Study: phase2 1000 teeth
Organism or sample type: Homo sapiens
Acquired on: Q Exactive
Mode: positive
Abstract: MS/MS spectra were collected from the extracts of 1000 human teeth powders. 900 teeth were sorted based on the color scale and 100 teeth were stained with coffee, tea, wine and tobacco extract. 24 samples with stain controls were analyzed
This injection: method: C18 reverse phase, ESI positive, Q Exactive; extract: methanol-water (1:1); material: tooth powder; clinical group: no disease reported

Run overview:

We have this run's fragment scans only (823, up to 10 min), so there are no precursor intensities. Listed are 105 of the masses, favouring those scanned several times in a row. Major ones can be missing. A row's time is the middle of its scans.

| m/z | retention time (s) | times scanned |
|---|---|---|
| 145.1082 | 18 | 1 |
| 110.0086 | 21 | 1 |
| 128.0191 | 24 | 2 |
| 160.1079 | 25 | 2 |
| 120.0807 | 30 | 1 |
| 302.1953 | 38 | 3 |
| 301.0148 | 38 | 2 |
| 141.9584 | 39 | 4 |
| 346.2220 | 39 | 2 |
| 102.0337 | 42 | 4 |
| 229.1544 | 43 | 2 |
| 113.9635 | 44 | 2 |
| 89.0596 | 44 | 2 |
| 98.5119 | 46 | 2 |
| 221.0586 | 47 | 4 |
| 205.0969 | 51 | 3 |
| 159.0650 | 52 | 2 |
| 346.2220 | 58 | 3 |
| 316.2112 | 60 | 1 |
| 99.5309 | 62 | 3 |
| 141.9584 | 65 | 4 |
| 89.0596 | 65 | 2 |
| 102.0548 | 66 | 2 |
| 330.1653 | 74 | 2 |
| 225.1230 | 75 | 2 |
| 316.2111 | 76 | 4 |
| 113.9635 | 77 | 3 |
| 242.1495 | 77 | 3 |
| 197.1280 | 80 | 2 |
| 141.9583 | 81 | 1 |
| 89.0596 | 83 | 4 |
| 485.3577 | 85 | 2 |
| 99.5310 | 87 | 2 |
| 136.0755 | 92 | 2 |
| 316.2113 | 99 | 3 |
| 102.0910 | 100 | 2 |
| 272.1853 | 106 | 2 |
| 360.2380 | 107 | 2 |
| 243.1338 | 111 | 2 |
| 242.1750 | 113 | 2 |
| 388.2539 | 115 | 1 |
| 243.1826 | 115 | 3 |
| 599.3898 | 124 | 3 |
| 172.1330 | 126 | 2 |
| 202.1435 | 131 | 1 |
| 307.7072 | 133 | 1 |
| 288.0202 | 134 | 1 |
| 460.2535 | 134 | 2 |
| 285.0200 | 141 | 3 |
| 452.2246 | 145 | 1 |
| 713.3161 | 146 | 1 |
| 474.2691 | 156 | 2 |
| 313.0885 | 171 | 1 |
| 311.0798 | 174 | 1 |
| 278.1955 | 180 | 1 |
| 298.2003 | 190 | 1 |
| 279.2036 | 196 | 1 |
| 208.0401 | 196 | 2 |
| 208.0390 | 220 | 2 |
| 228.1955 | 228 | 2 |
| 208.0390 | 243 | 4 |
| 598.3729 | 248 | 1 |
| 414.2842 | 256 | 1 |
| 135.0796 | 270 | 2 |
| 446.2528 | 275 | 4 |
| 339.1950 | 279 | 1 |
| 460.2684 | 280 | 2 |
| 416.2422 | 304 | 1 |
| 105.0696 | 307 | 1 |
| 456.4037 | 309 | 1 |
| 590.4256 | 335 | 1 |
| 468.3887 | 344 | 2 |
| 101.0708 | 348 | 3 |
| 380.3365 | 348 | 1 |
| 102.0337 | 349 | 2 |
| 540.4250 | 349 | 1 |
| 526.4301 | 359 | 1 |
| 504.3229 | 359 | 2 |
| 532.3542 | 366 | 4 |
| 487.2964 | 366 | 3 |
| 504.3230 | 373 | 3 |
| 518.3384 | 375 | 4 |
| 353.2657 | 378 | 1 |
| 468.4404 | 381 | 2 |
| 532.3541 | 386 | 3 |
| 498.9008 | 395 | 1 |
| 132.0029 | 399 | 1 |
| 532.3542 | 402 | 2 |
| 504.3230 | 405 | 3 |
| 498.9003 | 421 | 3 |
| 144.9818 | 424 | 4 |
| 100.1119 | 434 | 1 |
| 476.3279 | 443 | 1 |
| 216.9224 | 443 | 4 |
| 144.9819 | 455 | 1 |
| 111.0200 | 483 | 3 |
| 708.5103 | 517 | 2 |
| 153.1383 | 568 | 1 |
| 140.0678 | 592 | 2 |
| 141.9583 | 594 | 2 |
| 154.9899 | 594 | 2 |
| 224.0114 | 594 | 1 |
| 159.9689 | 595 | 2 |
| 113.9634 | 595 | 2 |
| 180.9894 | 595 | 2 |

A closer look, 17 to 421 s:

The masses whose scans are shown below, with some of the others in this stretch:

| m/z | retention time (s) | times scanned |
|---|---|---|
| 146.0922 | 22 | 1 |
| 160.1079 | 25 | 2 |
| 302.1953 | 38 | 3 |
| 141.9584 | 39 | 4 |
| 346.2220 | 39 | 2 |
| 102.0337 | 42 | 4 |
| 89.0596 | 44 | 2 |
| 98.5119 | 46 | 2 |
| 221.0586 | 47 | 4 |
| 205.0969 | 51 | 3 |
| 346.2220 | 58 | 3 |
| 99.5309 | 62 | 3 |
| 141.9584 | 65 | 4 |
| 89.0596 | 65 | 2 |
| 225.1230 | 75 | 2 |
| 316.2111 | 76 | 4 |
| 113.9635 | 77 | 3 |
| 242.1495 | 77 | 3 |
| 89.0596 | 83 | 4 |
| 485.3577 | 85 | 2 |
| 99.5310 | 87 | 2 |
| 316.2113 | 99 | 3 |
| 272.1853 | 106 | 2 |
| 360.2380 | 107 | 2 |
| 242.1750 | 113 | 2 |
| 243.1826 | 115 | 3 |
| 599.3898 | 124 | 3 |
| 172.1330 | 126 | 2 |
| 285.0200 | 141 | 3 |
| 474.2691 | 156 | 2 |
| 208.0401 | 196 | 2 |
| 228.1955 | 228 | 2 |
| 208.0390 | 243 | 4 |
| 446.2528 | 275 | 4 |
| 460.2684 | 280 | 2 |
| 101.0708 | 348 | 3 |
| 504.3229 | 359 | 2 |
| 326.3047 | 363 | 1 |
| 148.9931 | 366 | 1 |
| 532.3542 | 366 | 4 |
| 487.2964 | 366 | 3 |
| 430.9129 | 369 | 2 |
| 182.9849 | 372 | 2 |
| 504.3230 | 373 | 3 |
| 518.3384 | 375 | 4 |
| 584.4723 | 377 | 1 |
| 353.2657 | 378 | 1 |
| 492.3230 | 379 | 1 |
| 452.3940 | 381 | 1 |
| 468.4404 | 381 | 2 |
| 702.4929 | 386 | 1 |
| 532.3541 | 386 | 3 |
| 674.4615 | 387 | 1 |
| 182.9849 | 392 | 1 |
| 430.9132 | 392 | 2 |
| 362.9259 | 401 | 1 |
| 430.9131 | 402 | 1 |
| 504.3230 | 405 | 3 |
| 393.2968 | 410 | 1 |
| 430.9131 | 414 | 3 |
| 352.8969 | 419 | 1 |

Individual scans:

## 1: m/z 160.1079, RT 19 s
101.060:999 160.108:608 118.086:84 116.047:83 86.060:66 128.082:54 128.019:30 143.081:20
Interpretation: C6H14N3O2+; most likely C6H13N3O2 as [M+H]+. No structure assigned. (p = 0.98).
Peak formulas, by exact mass:
  86.060 = C4H8NO+ (C2H6N2O lost)
  101.060 = C5H9O2+ (CH5N3 lost)
  118.086 = C5H12NO2+ (CH2N2 lost)
  128.082 = C5H10N3O+ (CH4O lost)
  160.108 = precursor
Candidates for C6H13N3O2 [M+H]+, with the chance of each:
  0.36 Guanidinobutyric acid methyl ester, COC(=O)CCCNC(=N)N
  0.64 not listed

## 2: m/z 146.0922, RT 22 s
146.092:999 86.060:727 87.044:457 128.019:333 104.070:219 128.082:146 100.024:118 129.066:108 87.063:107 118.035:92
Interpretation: C5H12N3O2+; most likely C5H11N3O2 as [M+H]+. No structure assigned. (p = 0.97).
Peak formulas, by exact mass:
  86.060 = C4H8NO+ (CH4N2O lost)
  87.044 = C4H7O2+ (CH5N3 lost)
  104.070 = C4H10NO2+ (CH2N2 lost)
  128.082 = C5H10N3O+ (H2O lost)
  129.066 = C5H9N2O2+ (NH3 lost)
  146.092 = precursor
Candidates for C5H11N3O2 [M+H]+, with the chance of each:
  0.49 4-guanidinobutanoic acid, NC(N)=NCCCC(=O)O
  0.08 4-(hydrazinylmethylideneamino)butanoic acid, NN=CNCCCC(=O)O
  0.43 not listed

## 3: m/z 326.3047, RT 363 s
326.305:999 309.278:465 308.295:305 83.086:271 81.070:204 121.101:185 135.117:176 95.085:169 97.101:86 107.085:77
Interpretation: Tentatively the lipid NAE 18:1 (C20H39NO2, [M+H]+). (p = 0.52).
Peak formulas, by exact mass:
  81.070 = C6H9+
  83.086 = C6H11+
  95.085 = C7H11+
  97.101 = C7H13+
  107.085 = C8H11+
  121.101 = C9H13+
  135.117 = C10H15+
  308.295 = C20H38NO+ (H2O lost)
  309.278 = C20H37O2+ (NH3 lost)
  326.305 = precursor

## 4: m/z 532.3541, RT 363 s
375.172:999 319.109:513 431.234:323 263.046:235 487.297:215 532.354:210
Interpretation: Tentative composition C24H54NO9S+. A better scan would help confirm this.

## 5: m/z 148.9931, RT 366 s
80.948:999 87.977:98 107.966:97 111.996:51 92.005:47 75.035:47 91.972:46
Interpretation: Reads as inorganic or metal-containing ion. (p = 0.80)

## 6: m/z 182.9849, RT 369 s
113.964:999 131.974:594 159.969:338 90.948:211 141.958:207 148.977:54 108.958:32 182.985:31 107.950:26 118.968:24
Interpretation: Reads as inorganic or metal-containing ion. (p = 0.80)

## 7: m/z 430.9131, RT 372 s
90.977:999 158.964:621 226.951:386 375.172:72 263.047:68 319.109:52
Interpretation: Reads as salt cluster ion. (p = 0.84)

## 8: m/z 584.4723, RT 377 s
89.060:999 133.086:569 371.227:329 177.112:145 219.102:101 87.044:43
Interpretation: Tentatively CCCCCCCCCCCCCCOCCOCCOCCOCCOCCOCCOCCOCCO or a related isomer (C30H62O9, [M+NH4]+). (p = 0.60).
Peak formulas, by exact mass:
  87.044 = C4H7O2+
  89.060 = C4H9O2+
  133.086 = C6H13O3+
  177.112 = C8H17O4+
  219.102 = C13H15O3+
  371.227 = C16H35O9+

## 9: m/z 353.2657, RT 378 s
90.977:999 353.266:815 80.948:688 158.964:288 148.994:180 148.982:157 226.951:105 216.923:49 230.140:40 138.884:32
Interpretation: Tentative composition C19H38NaO4+. A better scan would help confirm this. Much of the strong signal is not assigned to this ion.

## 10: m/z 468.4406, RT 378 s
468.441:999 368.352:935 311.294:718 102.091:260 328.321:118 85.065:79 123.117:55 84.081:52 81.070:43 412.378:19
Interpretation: [M+H]+ of C29H57NO3; probably CCCCCCCCCCCCCCCCCC(=O)OCCN1C(C)(C)CC(O)CC1(C)C or a near isomer. (p = 0.71).
Peak formulas, by exact mass:
  81.070 = C6H9+
  84.081 = C5H10N+
  85.065 = C5H9O+
  102.091 = C5H12NO+
  123.117 = C9H15+
  311.294 = C20H39O2+
  328.321 = C20H42NO2+
  368.352 = C23H46NO2+
  468.441 = precursor

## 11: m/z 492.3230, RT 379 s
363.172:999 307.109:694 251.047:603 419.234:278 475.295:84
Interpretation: Tentatively bis(2,4-ditert-butylphenyl) hydrogen phosphate, CC(C)(C)c1ccc(OP(=O)(O)Oc2ccc(C(C)(C)C)cc2C(C)(C)C)c(C(C)(C)C)c1 (C28H43O4P, [M+NH4]+). (p = 0.64).
Peak formulas, by exact mass:
  251.047 = C12H12O4P+
  307.109 = C16H20O4P+
  363.172 = C20H28O4P+
  419.234 = C24H36O4P+ (C4H11N lost)
  475.295 = C28H44O4P+ (NH3 lost)
Candidates for C28H43O4P [M+NH4]+, with the chance of each:
  0.64 bis(2,4-ditert-butylphenyl) hydrogen phosphate, CC(C)(C)c1ccc(OP(=O)(O)Oc2ccc(C(C)(C)C)cc2C(C)(C)C)c(C(C)(C)C)c1
  0.04 bis(2,6-ditert-butylphenyl) hydrogen phosphate, CC(C)(C)c1cccc(C(C)(C)C)c1OP(=O)(O)Oc1c(C(C)(C)C)cccc1C(C)(C)C
  0.03 bis(3,5-ditert-butylphenyl) hydrogen phosphate, CC(C)(C)c1cc(OP(=O)(O)Oc2cc(C(C)(C)C)cc(C(C)(C)C)c2)cc(C(C)(C)C)c1
  0.29 not listed

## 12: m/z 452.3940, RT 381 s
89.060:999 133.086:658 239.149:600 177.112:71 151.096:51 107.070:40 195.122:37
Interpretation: [M+NH4]+ of C24H50O6; probably CCCCCCCCCCCCCCOCCOCCOCCOCCOCCO or a near isomer. (p = 0.75). Likely class: Organooxygen compounds.
Peak formulas, by exact mass:
  107.070 = C4H11O3+
  151.096 = C6H15O4+
  239.149 = C10H23O6+

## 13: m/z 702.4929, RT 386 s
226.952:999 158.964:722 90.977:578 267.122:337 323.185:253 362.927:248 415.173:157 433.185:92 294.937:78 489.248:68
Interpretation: Tentative composition C41H68NO8+. Much of the strong signal is not assigned to this ion.

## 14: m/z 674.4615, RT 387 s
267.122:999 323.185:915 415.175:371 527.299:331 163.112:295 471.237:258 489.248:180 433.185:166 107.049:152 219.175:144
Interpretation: [M+NH4]+ of C39H60O8, probably CC(C)(C)c1cc(CCC(=O)OCC(CO)(CO)COC(=O)CCc2cc(C(C)(C)C)c(O)c(C(C)(C)C)c2)cc(C(C)(C)C)c1O. (p = 0.77).
Peak formulas, by exact mass:
  107.049 = C7H7O+ hydroxybenzyl
  163.112 = C11H15O+
  219.175 = C15H23O+ (piece *Cc1cc(C(C)(C)C)c(O)c(C(C)(C)C)c1)
  267.122 = C14H19O5+
  323.185 = C18H27O5+
  433.185 = C23H29O8+
  489.248 = C27H37O8+
Candidates for C39H60O8 [M+NH4]+, with the chance of each:
  0.77 CC(C)(C)c1cc(CCC(=O)OCC(CO)(CO)COC(=O)CCc2cc(C(C)(C)C)c(O)c(C(C)(C)C)c2)cc(C(C)(C)C)c1O
  0.23 not listed

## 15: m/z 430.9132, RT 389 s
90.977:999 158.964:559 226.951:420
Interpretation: Reads as salt cluster ion. (p = 0.84)

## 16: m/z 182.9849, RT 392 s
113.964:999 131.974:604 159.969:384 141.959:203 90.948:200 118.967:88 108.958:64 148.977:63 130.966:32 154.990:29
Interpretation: Reads as inorganic or metal-containing ion. (p = 0.80)

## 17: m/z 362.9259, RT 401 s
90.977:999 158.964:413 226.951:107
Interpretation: Reads as salt cluster ion. (p = 0.94)

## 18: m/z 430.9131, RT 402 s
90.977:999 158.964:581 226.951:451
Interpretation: Reads as salt cluster ion. (p = 0.84)

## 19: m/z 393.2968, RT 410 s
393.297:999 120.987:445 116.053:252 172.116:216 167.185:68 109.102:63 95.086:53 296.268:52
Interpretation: Tentative composition C22H42NaO4+. A better scan would help confirm this.

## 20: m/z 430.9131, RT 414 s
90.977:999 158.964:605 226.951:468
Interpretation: Reads as salt cluster ion. (p = 0.84)

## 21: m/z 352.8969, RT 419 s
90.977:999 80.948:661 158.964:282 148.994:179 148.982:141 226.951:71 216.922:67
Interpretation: Reads as inorganic or metal-containing ion. (p = 0.80)

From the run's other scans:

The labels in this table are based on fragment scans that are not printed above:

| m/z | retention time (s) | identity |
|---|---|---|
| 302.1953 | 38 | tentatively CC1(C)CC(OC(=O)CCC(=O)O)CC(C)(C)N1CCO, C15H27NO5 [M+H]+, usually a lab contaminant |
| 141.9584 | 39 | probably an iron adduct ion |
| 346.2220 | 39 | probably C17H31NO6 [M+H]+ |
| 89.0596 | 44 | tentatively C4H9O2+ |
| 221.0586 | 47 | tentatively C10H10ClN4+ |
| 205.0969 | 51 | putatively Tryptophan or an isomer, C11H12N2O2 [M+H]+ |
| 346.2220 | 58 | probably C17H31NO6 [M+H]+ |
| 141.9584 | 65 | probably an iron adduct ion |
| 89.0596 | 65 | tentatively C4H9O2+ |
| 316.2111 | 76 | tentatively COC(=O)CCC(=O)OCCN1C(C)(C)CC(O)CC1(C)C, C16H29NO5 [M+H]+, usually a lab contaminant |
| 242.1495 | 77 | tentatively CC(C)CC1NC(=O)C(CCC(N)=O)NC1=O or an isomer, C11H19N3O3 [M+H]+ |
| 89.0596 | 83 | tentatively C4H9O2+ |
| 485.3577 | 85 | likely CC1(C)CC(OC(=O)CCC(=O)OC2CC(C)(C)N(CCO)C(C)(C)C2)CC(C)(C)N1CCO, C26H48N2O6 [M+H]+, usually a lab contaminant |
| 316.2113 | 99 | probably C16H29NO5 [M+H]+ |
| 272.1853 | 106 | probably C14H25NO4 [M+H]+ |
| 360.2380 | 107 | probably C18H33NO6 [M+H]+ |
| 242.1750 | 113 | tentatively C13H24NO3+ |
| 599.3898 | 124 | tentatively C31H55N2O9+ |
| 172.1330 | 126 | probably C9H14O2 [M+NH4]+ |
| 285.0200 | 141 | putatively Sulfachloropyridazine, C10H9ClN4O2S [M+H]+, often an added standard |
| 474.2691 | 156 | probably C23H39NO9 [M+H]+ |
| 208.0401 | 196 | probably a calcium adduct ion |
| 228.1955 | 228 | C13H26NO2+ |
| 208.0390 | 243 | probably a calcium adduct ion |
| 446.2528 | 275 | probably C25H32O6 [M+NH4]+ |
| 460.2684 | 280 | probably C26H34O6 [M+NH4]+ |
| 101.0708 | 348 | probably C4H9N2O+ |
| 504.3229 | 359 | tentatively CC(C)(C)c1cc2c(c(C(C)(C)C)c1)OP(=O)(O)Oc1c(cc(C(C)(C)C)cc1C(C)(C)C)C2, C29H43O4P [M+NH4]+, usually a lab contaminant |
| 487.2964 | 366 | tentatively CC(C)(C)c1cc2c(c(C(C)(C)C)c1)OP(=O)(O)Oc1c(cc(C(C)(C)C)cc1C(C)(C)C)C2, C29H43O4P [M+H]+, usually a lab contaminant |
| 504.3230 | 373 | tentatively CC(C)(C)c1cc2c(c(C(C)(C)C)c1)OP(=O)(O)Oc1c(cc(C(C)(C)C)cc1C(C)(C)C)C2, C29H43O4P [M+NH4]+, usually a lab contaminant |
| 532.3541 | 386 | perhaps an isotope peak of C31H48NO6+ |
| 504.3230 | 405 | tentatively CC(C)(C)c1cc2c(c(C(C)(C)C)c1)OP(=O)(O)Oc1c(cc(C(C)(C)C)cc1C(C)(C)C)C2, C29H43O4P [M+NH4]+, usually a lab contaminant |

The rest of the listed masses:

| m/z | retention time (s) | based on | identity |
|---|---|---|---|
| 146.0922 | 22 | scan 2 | probably C5H11N3O2 [M+H]+ |
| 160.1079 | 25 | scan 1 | probably C6H13N3O2 [M+H]+ |
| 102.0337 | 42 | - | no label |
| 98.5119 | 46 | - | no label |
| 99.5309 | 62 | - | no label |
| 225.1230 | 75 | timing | probably [M+H-NH3]+ of the molecule that gives 242.1495 (tentatively CC(C)CC1NC(=O)C(CCC(N)=O)NC1=O or an isomer) |
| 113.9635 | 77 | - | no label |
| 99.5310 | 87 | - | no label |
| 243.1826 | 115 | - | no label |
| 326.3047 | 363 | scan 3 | tentatively NAE 18:1, C20H39NO2 [M+H]+ |
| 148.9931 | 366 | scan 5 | probably an inorganic or metal-containing ion |
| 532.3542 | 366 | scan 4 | tentatively C24H54NO9S+ |
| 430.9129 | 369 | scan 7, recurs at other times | probably a salt cluster ion (perhaps background, or a peak's tail) |
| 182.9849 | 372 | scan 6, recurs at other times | probably an inorganic or metal-containing ion (perhaps background, or a peak's tail) |
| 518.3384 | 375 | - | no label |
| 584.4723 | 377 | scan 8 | tentatively CCCCCCCCCCCCCCOCCOCCOCCOCCOCCOCCOCCOCCO or an isomer, C30H62O9 [M+NH4]+, usually a lab contaminant |
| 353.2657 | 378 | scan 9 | tentatively C19H38NaO4+ (the spectrum may be mixed) |
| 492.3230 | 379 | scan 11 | tentatively bis(2,4-ditert-butylphenyl) hydrogen phosphate, C28H43O4P [M+NH4]+, usually a lab contaminant |
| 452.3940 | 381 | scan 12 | likely CCCCCCCCCCCCCCOCCOCCOCCOCCOCCO or an isomer, C24H50O6 [M+NH4]+, usually a lab contaminant |
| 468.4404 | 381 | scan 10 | likely CCCCCCCCCCCCCCCCCC(=O)OCCN1C(C)(C)CC(O)CC1(C)C or an isomer, C29H57NO3 [M+H]+, usually a lab contaminant |
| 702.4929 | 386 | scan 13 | tentatively C41H68NO8+ (the spectrum may be mixed) |
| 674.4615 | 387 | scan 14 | likely CC(C)(C)c1cc(CCC(=O)OCC(CO)(CO)COC(=O)CCc2cc(C(C)(C)C)c(O)c(C(C)(C)C)c2)cc(C(C)(C)C)c1O, C39H60O8 [M+NH4]+, usually a lab contaminant |
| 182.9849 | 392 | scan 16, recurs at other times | probably an inorganic or metal-containing ion (perhaps background, or a peak's tail) |
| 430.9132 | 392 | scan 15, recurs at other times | probably a salt cluster ion (perhaps background, or a peak's tail) |
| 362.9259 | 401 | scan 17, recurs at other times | probably a salt cluster ion (perhaps background, or a peak's tail) |
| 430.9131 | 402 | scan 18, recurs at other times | probably a salt cluster ion (perhaps background, or a peak's tail) |
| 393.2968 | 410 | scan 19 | tentatively C22H42NaO4+ |
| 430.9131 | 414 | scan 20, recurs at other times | probably a salt cluster ion (perhaps background, or a peak's tail) |
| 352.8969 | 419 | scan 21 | probably an inorganic or metal-containing ion |

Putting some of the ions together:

- At 77 s, 2 masses probably come from one molecule, tentatively CC(C)CC1NC(=O)C(CCC(N)=O)NC1=O or an isomer (C11H19N3O3): 242.1495 [M+H]+ and 225.1230 [M+H-NH3]+.